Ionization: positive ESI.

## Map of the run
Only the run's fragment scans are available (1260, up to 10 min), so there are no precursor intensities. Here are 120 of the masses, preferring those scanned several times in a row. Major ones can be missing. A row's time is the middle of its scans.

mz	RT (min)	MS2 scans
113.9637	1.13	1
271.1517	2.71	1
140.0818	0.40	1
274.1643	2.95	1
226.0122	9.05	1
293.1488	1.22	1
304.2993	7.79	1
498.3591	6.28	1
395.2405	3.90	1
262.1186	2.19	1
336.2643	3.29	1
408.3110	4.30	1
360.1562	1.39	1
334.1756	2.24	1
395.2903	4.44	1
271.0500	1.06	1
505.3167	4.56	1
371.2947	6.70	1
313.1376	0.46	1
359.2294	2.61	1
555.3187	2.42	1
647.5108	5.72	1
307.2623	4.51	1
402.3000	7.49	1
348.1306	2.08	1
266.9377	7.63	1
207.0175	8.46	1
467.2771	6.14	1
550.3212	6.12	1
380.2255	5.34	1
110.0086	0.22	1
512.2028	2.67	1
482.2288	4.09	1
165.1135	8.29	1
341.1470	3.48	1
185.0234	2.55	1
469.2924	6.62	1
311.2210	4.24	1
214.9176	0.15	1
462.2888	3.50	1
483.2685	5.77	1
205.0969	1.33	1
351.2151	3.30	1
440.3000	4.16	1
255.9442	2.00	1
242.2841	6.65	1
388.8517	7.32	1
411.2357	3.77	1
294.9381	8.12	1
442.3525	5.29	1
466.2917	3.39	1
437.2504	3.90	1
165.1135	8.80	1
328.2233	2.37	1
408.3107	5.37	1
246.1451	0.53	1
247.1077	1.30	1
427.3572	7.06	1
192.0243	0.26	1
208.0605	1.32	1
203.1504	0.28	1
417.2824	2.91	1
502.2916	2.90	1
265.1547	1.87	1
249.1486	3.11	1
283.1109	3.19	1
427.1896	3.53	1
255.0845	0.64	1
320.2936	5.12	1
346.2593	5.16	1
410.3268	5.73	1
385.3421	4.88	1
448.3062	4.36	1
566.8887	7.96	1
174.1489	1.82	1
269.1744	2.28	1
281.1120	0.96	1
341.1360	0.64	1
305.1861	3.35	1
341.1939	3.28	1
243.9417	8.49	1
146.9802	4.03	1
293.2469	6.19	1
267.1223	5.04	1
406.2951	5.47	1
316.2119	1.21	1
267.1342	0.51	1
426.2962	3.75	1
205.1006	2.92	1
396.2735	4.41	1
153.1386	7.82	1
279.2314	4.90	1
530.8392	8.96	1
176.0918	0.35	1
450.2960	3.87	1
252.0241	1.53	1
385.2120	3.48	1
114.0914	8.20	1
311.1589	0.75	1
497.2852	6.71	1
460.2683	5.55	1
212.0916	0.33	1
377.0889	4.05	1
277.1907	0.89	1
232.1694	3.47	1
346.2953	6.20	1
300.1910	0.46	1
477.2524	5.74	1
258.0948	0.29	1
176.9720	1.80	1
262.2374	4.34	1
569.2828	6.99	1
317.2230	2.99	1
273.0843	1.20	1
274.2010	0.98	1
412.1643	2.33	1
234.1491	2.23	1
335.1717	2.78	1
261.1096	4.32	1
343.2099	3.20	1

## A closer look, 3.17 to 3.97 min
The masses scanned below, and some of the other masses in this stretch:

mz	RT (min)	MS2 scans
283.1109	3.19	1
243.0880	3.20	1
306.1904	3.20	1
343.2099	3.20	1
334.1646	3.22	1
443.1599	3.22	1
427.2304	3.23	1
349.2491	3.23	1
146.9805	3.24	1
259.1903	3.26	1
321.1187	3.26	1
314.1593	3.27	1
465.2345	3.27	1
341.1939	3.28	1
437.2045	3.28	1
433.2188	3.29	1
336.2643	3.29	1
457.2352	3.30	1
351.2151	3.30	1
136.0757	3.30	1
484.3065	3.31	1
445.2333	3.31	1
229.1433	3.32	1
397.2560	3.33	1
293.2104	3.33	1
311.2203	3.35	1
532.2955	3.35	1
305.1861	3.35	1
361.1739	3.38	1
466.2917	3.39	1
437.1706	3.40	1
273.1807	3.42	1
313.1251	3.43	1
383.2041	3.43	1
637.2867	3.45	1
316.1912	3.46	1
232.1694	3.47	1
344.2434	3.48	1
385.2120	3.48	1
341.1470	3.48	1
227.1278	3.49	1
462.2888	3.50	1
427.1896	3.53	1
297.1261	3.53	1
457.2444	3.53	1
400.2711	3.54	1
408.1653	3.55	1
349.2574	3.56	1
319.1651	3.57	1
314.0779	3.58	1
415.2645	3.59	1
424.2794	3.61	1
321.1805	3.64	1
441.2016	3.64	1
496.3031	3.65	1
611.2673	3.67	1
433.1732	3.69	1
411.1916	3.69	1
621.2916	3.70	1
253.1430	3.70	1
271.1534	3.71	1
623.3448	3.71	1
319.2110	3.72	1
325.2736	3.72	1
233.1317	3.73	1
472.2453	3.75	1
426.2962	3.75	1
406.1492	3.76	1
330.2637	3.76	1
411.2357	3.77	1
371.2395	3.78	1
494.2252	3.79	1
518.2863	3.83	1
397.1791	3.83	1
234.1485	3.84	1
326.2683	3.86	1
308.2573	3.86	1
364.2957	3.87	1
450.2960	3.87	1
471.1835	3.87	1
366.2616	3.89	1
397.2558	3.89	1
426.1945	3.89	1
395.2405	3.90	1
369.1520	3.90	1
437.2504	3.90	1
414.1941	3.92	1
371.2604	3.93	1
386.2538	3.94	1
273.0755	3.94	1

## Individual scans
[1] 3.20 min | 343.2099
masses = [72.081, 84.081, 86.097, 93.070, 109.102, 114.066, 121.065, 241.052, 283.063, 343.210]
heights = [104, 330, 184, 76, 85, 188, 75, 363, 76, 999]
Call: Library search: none. No formula scored well. Fragments with one fitting formula: 121.065 C8H9O+, 114.066 C4H8N3O+, 109.102 C8H13+, 93.070 C7H9+, 86.097 C5H12N+, 84.081 C5H10N+, 72.081 C4H10N+.

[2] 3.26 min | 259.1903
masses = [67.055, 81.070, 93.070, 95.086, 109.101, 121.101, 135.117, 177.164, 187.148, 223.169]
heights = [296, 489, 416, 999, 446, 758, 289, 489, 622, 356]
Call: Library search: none. No formula scored well. Precursor loses 2 H2O to 223.169. Fragments with one fitting formula: 109.101 C8H13+, 95.086 C7H11+, 81.070 C6H9+, 67.055 C5H7+.

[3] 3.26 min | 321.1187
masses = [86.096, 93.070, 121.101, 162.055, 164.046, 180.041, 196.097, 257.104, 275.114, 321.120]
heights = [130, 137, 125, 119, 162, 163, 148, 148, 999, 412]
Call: C14H17N4O5+; most likely C14H16N4O5 as [M+H]+. No structure assigned. (p = 0.83).
Peak formulas, by exact mass:
  321.120 C14H17N4O5+ (precursor)
  275.114 C13H15N4O3+ loss of CH2O2
  257.104 C13H13N4O2+ loss of CH2O2 + H2O
  196.097 C10H14NO3+ loss of C4H3N3O2
  180.041 C7H6N3O3+ loss of C7H11NO2
  164.046 C7H6N3O2+ loss of C7H11NO3
  162.055 C9H8NO2+ loss of C5H9N3O3
  121.101 C9H13+
  93.070 C7H9+
  86.096 C5H12N+

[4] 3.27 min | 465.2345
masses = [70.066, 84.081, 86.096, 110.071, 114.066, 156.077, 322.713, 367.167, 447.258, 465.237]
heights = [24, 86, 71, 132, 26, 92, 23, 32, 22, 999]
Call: Tentative composition C25H34N2NaO5+. Another ion of the same compound would help confirm this.

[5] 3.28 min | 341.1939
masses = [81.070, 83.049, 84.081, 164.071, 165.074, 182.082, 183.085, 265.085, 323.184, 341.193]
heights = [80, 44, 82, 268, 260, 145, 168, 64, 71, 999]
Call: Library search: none. No formula scored well. Precursor loses H2O to 323.184. Fragments with one fitting formula: 84.081 C5H10N+, 83.049 C5H7O+, 81.070 C6H9+.

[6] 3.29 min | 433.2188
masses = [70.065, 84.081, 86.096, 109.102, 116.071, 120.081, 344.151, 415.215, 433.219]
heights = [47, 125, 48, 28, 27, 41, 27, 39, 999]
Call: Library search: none. Formula candidates: C19H33N2O9+, score 0.26. Fragments with one fitting formula: 120.081 C8H10N+, 116.071 C5H10NO2+, 109.102 C8H13+, 86.096 C5H12N+, 84.081 C5H10N+, 70.065 C4H8N+.

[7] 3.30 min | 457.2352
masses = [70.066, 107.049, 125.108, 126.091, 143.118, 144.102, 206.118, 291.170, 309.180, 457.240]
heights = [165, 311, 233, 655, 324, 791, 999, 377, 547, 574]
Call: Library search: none. Formula candidates: C25H33N2O6+, score 0.10. Fragments with one fitting formula: 144.102 C7H14NO2+, 143.118 C7H15N2O+, 126.091 C7H12NO+, 125.108 C7H13N2+, 70.066 C4H8N+.

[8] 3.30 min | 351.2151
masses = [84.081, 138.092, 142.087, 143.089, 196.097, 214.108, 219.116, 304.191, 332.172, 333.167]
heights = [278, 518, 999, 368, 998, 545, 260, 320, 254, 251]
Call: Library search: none. No formula scored well. Fragments with one fitting formula: 142.087 C7H12NO2+, 138.092 C8H12NO+, 84.081 C5H10N+.

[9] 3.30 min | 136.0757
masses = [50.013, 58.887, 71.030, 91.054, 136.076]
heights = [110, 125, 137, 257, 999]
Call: The ion is C8H10NO+.

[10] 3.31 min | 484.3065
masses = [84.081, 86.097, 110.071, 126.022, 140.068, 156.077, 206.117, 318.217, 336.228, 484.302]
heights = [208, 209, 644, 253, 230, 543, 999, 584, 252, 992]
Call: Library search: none. No formula scored well. Fragments with one fitting formula: 156.077 C6H10N3O2+, 110.071 C5H8N3+, 86.097 C5H12N+, 84.081 C5H10N+.

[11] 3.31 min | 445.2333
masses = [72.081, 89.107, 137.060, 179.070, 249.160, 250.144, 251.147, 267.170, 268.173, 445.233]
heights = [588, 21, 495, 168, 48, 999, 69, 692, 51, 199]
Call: Tentatively JBIR-94, COc1cc(CCC(=O)NCCCCNC(=O)CCc2ccc(O)c(OC)c2)ccc1O (C24H32N2O6, [M+H]+). (p = 0.70).
Peak formulas, by exact mass:
  445.233 C24H33N2O6+ (precursor)
  267.170 C14H23N2O3+ loss of C10H10O3
  250.144 C14H20NO3+ loss of C10H13NO3
  249.160 C14H21N2O2+ loss of C10H12O4
  179.070 C10H11O3+
  137.060 C8H9O2+
  72.081 C4H10N+
Chance of each structure for C24H32N2O6 [M+H]+:
  JBIR-94, COc1cc(CCC(=O)NCCCCNC(=O)CCc2ccc(O)c(OC)c2)ccc1O, p=70%
  other, p=30%

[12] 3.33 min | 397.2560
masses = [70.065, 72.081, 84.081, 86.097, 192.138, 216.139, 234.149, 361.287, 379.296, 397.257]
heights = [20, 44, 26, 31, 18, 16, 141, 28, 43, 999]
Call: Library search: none. No formula scored well. Fragments with one fitting formula: 86.097 C5H12N+, 84.081 C5H10N+, 72.081 C4H10N+, 70.065 C4H8N+.

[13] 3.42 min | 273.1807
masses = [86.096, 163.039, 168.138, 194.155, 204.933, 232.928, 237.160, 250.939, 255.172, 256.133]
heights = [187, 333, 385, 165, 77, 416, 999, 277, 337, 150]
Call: Tentative composition C13H25N2O4+. Another ion of the same compound would help confirm this. (p = 0.67).
Peak formulas, by exact mass:
  255.172 C13H23N2O3+ loss of H2O
  237.160 C13H21N2O2+ loss of 2 H2O
  194.155 C12H20NO+ loss of CH5NO3
  168.138 C10H18NO+ loss of C3H7NO3
  86.096 C5H12N+ loss of C8H13NO4

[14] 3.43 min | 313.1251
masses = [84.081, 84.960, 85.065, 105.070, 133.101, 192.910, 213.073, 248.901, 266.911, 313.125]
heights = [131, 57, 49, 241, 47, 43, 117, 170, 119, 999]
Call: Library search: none. No formula scored well. Fragments with one fitting formula: 133.101 C10H13+, 105.070 C8H9+, 85.065 C5H9O+, 84.081 C5H10N+.

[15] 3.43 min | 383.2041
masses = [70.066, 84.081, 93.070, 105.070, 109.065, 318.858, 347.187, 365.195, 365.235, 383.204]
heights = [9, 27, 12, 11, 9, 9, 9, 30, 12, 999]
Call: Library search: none. No formula scored well. Precursor loses H2O to 365.195. Fragments with one fitting formula: 109.065 C7H9O+, 105.070 C8H9+, 93.070 C7H9+, 84.081 C5H10N+, 70.066 C4H8N+.

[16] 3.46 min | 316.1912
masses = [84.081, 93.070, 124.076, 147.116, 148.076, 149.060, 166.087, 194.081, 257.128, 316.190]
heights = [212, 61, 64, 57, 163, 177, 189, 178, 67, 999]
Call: Tentative composition C19H26NO3+. (p = 0.57).
Peak formulas, by exact mass:
  316.190 C19H26NO3+ (precursor)
  194.081 C10H12NO3+ loss of C9H14
  166.087 C9H12NO2+ loss of C10H14O
  149.060 C9H9O2+ loss of C10H17NO
  148.076 C9H10NO+ loss of C10H16O2
  147.116 C11H15+ loss of C8H11NO3
  124.076 C7H10NO+ loss of C12H16O2
  93.070 C7H9+
  84.081 C5H10N+

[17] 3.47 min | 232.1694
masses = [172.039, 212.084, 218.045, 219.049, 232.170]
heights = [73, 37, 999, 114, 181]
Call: Tentative composition C15H22NO+. Another ion of the same compound would help confirm this. Much of the strong signal is not assigned to this ion.

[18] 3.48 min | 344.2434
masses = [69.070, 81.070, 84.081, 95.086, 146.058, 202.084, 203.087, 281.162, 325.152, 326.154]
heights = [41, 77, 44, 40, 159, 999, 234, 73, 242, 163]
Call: Tentative composition C18H34NO5+. This scan alone may not settle the call. (p = 0.90).
Peak formulas, by exact mass:
  84.081 C5H10N+
  81.070 C6H9+
  69.070 C5H9+

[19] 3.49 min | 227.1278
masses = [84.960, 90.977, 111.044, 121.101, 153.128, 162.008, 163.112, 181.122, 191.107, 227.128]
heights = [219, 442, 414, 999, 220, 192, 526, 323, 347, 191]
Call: C12H19O4+; most likely C12H18O4 as [M+H]+. No structure assigned. (p = 0.76).
Peak formulas, by exact mass:
  227.128 C12H19O4+ (precursor)
  191.107 C12H15O2+ loss of 2 H2O
  181.122 C11H17O2+ loss of CH2O2
  163.112 C11H15O+ loss of CH2O2 + H2O
  153.128 C10H17O+ loss of C2H2O3
  121.101 C9H13+ loss of C3H6O4
  111.044 C6H7O2+ loss of C6H12O2

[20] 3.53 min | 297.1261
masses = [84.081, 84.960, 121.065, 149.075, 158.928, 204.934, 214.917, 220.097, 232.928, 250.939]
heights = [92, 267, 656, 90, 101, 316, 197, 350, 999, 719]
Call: Tentative composition C14H21N2O3S+. This scan alone may not settle the call. Much of the strong signal is not assigned to this ion.

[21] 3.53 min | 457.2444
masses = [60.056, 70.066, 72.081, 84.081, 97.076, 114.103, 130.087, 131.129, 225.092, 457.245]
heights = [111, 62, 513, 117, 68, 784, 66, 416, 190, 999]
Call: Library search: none. Formula candidates: C24H33N4O5+, score 0.51. If right, neutral C24H32N4O5, [M+H]+. Assuming C24H33N4O5+: assigned ions: 225.092 C15H13O2+, 131.129 C5H15N4+, 130.087 C6H12NO2+, 114.103 C5H12N3+, 97.076 C5H9N2+, 84.081 C5H10N+, 72.081 C4H10N+, 70.066 C4H8N+.

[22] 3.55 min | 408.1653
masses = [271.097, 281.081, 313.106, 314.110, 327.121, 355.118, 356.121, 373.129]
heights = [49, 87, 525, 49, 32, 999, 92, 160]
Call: Tentatively COc1cc(CCC(=O)O)cc(-c2cc(CCC(=O)O)cc(OC)c2O)c1O (C20H22O8, [M+NH4]+). (p = 0.63). Likely class: Phenylpropanoic acids.
Peak formulas, by exact mass:
  373.129 C20H21O7+ loss of H2O + NH3
  355.118 C20H19O6+ loss of 2 H2O + NH3
  313.106 C18H17O5+
  281.081 C17H13O4+
  271.097 C16H15O4+ loss of C4H11NO4
Chance of each structure for C20H22O8 [M+NH4]+:
  COc1cc(CCC(=O)O)cc(-c2cc(CCC(=O)O)cc(OC)c2O)c1O, p=63%
  other, p=37%

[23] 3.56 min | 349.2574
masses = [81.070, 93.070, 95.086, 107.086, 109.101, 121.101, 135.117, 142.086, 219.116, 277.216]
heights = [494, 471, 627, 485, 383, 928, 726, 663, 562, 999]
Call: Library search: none. No formula scored well. Fragments with one fitting formula: 142.086 C7H12NO2+, 135.117 C10H15+, 121.101 C9H13+, 109.101 C8H13+, 107.086 C8H11+, 95.086 C7H11+, 93.070 C7H9+, 81.070 C6H9+.

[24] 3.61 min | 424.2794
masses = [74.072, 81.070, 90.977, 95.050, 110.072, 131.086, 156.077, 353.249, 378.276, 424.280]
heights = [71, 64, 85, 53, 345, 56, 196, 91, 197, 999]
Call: C22H38N3O5+; most likely C22H37N3O5 as [M+H]+. No structure assigned. This scan alone may not settle the call. (p = 0.76).
Peak formulas, by exact mass:
  424.280 C22H38N3O5+ (precursor)
  378.276 C21H36N3O3+ loss of CH2O2
  156.077 C6H10N3O2+
  131.086 C10H11+
  110.072 C5H8N3+
  95.050 C6H7O+
  81.070 C6H9+
Chance of each structure for C22H37N3O5 [M+H]+:
  O=C(O)CCCCCCCCCCCCCCC(=O)NC(Cc1cnc[nH]1)C(=O)O (in silico), p=14%
  other, p=86%

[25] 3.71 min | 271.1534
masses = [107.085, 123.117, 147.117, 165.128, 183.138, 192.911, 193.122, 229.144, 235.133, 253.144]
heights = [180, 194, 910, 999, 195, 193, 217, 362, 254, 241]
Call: The ion is C14H23O5+. (p = 1.00).
Peak formulas, by exact mass:
  253.144 C14H21O4+ loss of H2O
  235.133 C14H19O3+ loss of 2 H2O
  229.144 C12H21O4+ loss of C2H2O
  193.122 C12H17O2+ loss of C2H6O3
  183.138 C11H19O2+ loss of C3H4O3
  165.128 C11H17O+ loss of C3H6O4
  147.117 C11H15+ loss of C3H8O5
  123.117 C9H15+ loss of C5H8O5
  107.085 C8H11+ loss of C6H12O5

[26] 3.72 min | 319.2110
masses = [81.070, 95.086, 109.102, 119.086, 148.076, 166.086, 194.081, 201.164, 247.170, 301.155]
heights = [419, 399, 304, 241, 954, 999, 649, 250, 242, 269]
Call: C16H31O6+; most likely C16H30O6 as [M+H]+. No structure assigned.

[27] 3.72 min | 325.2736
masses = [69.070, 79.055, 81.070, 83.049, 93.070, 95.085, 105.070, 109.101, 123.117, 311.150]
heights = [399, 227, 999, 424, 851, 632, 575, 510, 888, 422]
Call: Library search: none. No formula scored well. Fragments with one fitting formula: 123.117 C9H15+, 109.101 C8H13+, 105.070 C8H9+, 95.085 C7H11+, 93.070 C7H9+, 83.049 C5H7O+, 81.070 C6H9+, 79.055 C6H7+, 69.070 C5H9+.

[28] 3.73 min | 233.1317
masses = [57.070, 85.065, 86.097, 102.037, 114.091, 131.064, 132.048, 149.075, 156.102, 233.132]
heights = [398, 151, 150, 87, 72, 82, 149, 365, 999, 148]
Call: C10H21N2O2S+; most likely C10H20N2O2S as [M+H]+. No structure assigned. (p = 0.99). Likely class: Carboxylic acids and derivatives.
Peak formulas, by exact mass:
  233.132 C10H21N2O2S+ (precursor)
  156.102 C8H14NO2+ loss of C2H7NS
  149.075 C5H13N2OS+ loss of C5H8O
  132.048 C5H10NOS+ loss of C5H11NO
  131.064 C5H11N2S+ loss of C5H10O2
  114.091 C6H12NO+ loss of C4H9NOS
  102.037 C4H8NS+ loss of C6H13NO2
  86.097 C5H12N+ loss of C5H9NO2S
  85.065 C5H9O+ loss of C5H12N2OS
  57.070 C4H9+ loss of C6H12N2O2S
Chance of each structure for C10H20N2O2S [M+H]+:
  CCC(C)C(=O)NCCC(=O)NCCS (in silico), p=15%
  other, p=85%

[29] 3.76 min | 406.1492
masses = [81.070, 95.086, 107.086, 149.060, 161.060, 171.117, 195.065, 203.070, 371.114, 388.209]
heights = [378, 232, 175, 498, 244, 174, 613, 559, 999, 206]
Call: Tentative composition C20H24NO8+. (p = 0.57).
Peak formulas, by exact mass:
  371.114 C20H19O7+ loss of H2O + NH3
  203.070 C12H11O3+
  195.065 C10H11O4+
  171.117 C13H15+
  161.060 C10H9O2+
  149.060 C9H9O2+
  107.086 C8H11+
  95.086 C7H11+
  81.070 C6H9+

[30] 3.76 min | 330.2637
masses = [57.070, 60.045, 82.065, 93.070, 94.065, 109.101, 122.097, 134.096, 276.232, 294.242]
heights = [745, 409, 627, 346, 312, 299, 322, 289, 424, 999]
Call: C18H36NO4+; most likely C18H35NO4 as [M+H]+. No structure assigned. (p = 0.96).
Peak formulas, by exact mass:
  294.242 C18H32NO2+ loss of 2 H2O
  276.232 C18H30NO+ loss of 3 H2O
  134.096 C9H12N+
  122.097 C8H12N+
  109.101 C8H13+
  94.065 C6H8N+
  93.070 C7H9+
  82.065 C5H8N+
  60.045 C2H6NO+
  57.070 C4H9+

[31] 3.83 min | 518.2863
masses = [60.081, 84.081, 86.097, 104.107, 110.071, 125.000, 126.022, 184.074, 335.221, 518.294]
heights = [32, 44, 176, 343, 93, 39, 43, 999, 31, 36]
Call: The ion is C23H46NNaO8P+. Another ion of the same compound would help confirm this. (p = 0.92).
Peak formulas, by exact mass:
  104.107 C5H14NO+
  86.097 C5H12N+
  84.081 C5H10N+

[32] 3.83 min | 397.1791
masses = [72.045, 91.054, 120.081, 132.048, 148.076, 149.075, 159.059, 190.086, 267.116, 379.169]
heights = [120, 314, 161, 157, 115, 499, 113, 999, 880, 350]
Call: C19H29N2O5S+; most likely C19H28N2O5S as [M+H]+. No structure assigned. (p = 0.98).
Peak formulas, by exact mass:
  379.169 C19H27N2O4S+ loss of H2O
  267.116 C13H19N2O2S+ loss of C6H10O3
  190.086 C11H12NO2+
  159.059 C6H11N2OS+
  149.075 C5H13N2OS+
  148.076 C9H10NO+
  132.048 C5H10NOS+
  120.081 C8H10N+
  91.054 C7H7+
  72.045 C3H6NO+
Chance of each structure for C19H28N2O5S [M+H]+:
  CC(C)(CO)C(O)C(=O)NCCC(=O)NCCSC(=O)Cc1ccccc1 (in silico), p=24%
  other, p=76%

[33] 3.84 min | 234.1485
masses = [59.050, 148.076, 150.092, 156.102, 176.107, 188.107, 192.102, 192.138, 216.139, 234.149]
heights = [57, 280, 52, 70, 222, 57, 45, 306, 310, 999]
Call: The ion is C14H20NO2+. (p = 0.97).
Peak formulas, by exact mass:
  234.149 C14H20NO2+ (precursor)
  216.139 C14H18NO+ loss of H2O
  192.138 C12H18NO+ loss of C2H2O
  192.102 C11H14NO2+ loss of C3H6
  188.107 C12H14NO+ loss of C2H6O
  176.107 C11H14NO+ loss of C3H6O
  156.102 C8H14NO2+ loss of C6H6
  150.092 C9H12NO+ loss of C5H8O
  148.076 C9H10NO+ loss of C5H10O
  59.050 C3H7O+ loss of C11H13NO

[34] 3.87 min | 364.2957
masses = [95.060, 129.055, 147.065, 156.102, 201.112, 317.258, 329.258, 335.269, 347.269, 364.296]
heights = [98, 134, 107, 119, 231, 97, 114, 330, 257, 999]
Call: The ion is C21H38N3O2+. (p = 0.99).
Peak formulas, by exact mass:
  364.296 C21H38N3O2+ (precursor)
  347.269 C21H35N2O2+ loss of NH3
  335.269 C20H35N2O2+ loss of CH3N
  329.258 C21H33N2O+ loss of H2O + NH3
  317.258 C20H33N2O+ loss of CH5NO
  156.102 C8H14NO2+
  95.060 C5H7N2+

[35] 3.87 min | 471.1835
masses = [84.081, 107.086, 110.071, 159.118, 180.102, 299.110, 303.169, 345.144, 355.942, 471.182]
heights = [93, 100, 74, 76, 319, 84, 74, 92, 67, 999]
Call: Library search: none. No formula scored well. Fragments with one fitting formula: 159.118 C12H15+, 110.071 C5H8N3+, 107.086 C8H11+, 84.081 C5H10N+.

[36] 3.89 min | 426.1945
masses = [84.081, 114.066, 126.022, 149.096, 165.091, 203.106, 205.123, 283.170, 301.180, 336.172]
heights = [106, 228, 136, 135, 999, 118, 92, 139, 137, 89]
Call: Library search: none. No formula scored well. Fragments with one fitting formula: 149.096 C10H13O+, 114.066 C4H8N3O+, 84.081 C5H10N+.

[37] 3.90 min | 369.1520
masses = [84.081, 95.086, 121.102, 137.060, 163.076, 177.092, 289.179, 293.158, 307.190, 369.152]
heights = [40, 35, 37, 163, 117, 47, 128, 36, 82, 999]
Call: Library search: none. No formula scored well. Fragments with one fitting formula: 121.102 C9H13+, 95.086 C7H11+, 84.081 C5H10N+.

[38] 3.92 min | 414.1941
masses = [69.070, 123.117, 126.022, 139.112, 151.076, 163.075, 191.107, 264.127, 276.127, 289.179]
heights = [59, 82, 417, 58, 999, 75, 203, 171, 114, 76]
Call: C20H32NO6S+; most likely C20H31NO6S as [M+H]+. No structure assigned. (p = 0.98).
Peak formulas, by exact mass:
  289.179 C18H25O3+ loss of C2H7NO3S
  276.127 C12H22NO4S+ loss of C8H10O2
  264.127 C11H22NO4S+ loss of C9H10O2
  191.107 C12H15O2+
  163.075 C10H11O2+
  151.076 C9H11O2+
  139.112 C9H15O+
  126.022 C2H8NO3S+
  123.117 C9H15+
  69.070 C5H9+
Chance of each structure for C20H31NO6S [M+H]+:
  Cc1c(O)cc2c(c1C)OC(C)(CCCC(C)C(=O)NCCS(=O)(=O)O)CC2 (in silico), p=21%
  other, p=79%

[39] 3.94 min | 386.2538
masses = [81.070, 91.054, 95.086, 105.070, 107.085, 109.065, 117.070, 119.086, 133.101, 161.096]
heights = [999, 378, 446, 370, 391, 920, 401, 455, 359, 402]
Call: Tentative composition C20H36NO6+. (p = 0.78).
Peak formulas, by exact mass:
  161.096 C11H13O+
  133.101 C10H13+
  119.086 C9H11+
  117.070 C9H9+
  109.065 C7H9O+
  107.085 C8H11+
  105.070 C8H9+
  95.086 C7H11+
  91.054 C7H7+
  81.070 C6H9+

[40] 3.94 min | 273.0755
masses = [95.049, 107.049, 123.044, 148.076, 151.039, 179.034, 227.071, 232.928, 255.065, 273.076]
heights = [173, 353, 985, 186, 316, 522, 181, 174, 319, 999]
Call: C15H13O5+; most likely C15H12O5 as [M+H]+. No structure assigned. (p = 0.96). Likely class: Isoflavonoids.
Peak formulas, by exact mass:
  273.076 C15H13O5+ (precursor)
  255.065 C15H11O4+ loss of H2O
  227.071 C14H11O3+ loss of CH2O2
  179.034 C9H7O4+ loss of C6H6O
  151.039 C8H7O3+ loss of C7H6O2
  123.044 C7H7O2+ loss of C8H6O3
  107.049 C7H7O+ loss of C8H6O4
  95.049 C6H7O+ loss of C9H6O4
Chance of each structure for C15H12O5 [M+H]+:
  BIDD:ER0071, O=C1c2c(O)cc(O)cc2OCC1c1ccc(O)cc1, p=52%
  6-Hydroxydihydrodaidzein, O=C1c2cc(O)c(O)cc2OCC1c1ccc(O)cc1, p=18%
  8-Hydroxydihydrodaidzein, O=C1c2ccc(O)c(O)c2OCC1c1ccc(O)cc1, p=5%
  7,8-dihydroxy-3-(4-hydroxyphenyl)-3,4-dihydrochromen-2-one, O=C1Oc2c(ccc(O)c2O)CC1c1ccc(O)cc1, p=4%
  other, p=21%

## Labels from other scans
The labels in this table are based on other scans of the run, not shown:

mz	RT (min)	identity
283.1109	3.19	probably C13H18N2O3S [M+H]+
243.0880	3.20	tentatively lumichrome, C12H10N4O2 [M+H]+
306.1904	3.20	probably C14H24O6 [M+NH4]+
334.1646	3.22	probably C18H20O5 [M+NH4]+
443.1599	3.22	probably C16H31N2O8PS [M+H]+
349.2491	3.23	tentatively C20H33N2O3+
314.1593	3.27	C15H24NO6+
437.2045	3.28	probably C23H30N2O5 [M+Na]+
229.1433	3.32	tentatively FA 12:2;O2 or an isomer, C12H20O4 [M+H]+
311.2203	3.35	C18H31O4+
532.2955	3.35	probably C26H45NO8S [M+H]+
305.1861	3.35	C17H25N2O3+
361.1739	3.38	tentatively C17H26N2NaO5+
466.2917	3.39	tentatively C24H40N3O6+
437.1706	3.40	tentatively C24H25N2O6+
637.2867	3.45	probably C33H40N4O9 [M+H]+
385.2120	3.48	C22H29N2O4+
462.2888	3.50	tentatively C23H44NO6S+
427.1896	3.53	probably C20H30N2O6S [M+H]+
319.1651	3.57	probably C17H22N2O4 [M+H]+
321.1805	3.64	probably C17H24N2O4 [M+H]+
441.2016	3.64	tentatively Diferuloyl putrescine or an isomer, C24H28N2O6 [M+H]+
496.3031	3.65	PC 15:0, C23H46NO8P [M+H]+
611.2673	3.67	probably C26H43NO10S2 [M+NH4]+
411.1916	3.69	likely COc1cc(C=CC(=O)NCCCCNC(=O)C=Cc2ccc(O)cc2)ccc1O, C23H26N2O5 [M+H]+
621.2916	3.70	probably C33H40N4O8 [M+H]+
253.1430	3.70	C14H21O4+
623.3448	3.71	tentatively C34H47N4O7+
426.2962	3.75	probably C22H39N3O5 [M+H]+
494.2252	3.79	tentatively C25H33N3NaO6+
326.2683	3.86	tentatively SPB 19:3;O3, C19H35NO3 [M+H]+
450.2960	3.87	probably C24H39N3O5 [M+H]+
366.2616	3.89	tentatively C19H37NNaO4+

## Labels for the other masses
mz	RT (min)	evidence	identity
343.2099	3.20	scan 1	no label
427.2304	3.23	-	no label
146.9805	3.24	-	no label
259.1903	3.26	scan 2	no label
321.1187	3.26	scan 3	probably C14H16N4O5 [M+H]+
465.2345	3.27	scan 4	tentatively C25H34N2NaO5+
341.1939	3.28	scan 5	no label
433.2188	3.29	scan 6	no label
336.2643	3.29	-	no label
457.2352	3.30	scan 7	no label
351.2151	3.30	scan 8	no label
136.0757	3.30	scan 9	probably C8H10NO+
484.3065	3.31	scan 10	no label
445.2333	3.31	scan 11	tentatively JBIR-94, C24H32N2O6 [M+H]+
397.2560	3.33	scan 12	no label
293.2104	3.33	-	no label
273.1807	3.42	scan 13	tentatively C13H25N2O4+
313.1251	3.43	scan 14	no label
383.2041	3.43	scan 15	no label
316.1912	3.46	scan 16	tentatively C19H26NO3+
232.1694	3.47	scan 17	tentatively C15H22NO+ (the spectrum may be mixed)
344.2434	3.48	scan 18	tentatively C18H34NO5+
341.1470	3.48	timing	probably [M+Na]+ of the molecule that gives 319.1651 (C17H22N2O4)
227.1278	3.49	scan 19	probably C12H18O4 [M+H]+
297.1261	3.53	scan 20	tentatively C14H21N2O3S+ (the spectrum may be mixed)
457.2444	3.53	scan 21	no label
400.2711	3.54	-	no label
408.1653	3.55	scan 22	tentatively COc1cc(CCC(=O)O)cc(-c2cc(CCC(=O)O)cc(OC)c2O)c1O, C20H22O8 [M+NH4]+
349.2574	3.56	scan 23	no label
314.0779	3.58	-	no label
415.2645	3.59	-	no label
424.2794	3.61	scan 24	probably C22H37N3O5 [M+H]+
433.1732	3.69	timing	probably [M+Na]+ of the molecule that gives 411.1916 (C23H26N2O5)
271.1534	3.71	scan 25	C14H23O5+
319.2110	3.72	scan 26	probably C16H30O6 [M+H]+
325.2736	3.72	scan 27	no label
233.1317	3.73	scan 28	probably C10H20N2O2S [M+H]+
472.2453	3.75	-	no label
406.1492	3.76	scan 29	tentatively C20H24NO8+
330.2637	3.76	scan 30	probably C18H35NO4 [M+H]+
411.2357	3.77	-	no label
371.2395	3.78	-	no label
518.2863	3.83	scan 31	probably C23H46NNaO8P+
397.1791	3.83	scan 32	probably C19H28N2O5S [M+H]+
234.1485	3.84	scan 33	C14H20NO2+
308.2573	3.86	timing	probably [M+H-H2O]+ of the molecule that gives 326.2683 (tentatively SPB 19:3;O3)
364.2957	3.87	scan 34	C21H38N3O2+
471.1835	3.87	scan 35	no label
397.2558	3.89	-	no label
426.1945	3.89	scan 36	no label
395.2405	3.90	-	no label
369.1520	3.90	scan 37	no label
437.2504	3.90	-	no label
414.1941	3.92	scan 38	probably C20H31NO6S [M+H]+
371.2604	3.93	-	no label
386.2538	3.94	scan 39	tentatively C20H36NO6+
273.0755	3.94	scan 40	probably C15H12O5 [M+H]+

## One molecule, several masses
- At 3.57 min, 2 masses probably come from one molecule, C17H22N2O4: 319.1651 [M+H]+ and 341.1470 [M+Na]+.
- At 3.69 min, 2 masses probably come from one molecule, likely COc1cc(C=CC(=O)NCCCCNC(=O)C=Cc2ccc(O)cc2)ccc1O (C23H26N2O5): 411.1916 [M+H]+ and 433.1732 [M+Na]+.
- At 3.86 min, 2 masses probably come from one molecule, tentatively SPB 19:3;O3 (C19H35NO3): 326.2683 [M+H]+ and 308.2573 [M+H-H2O]+.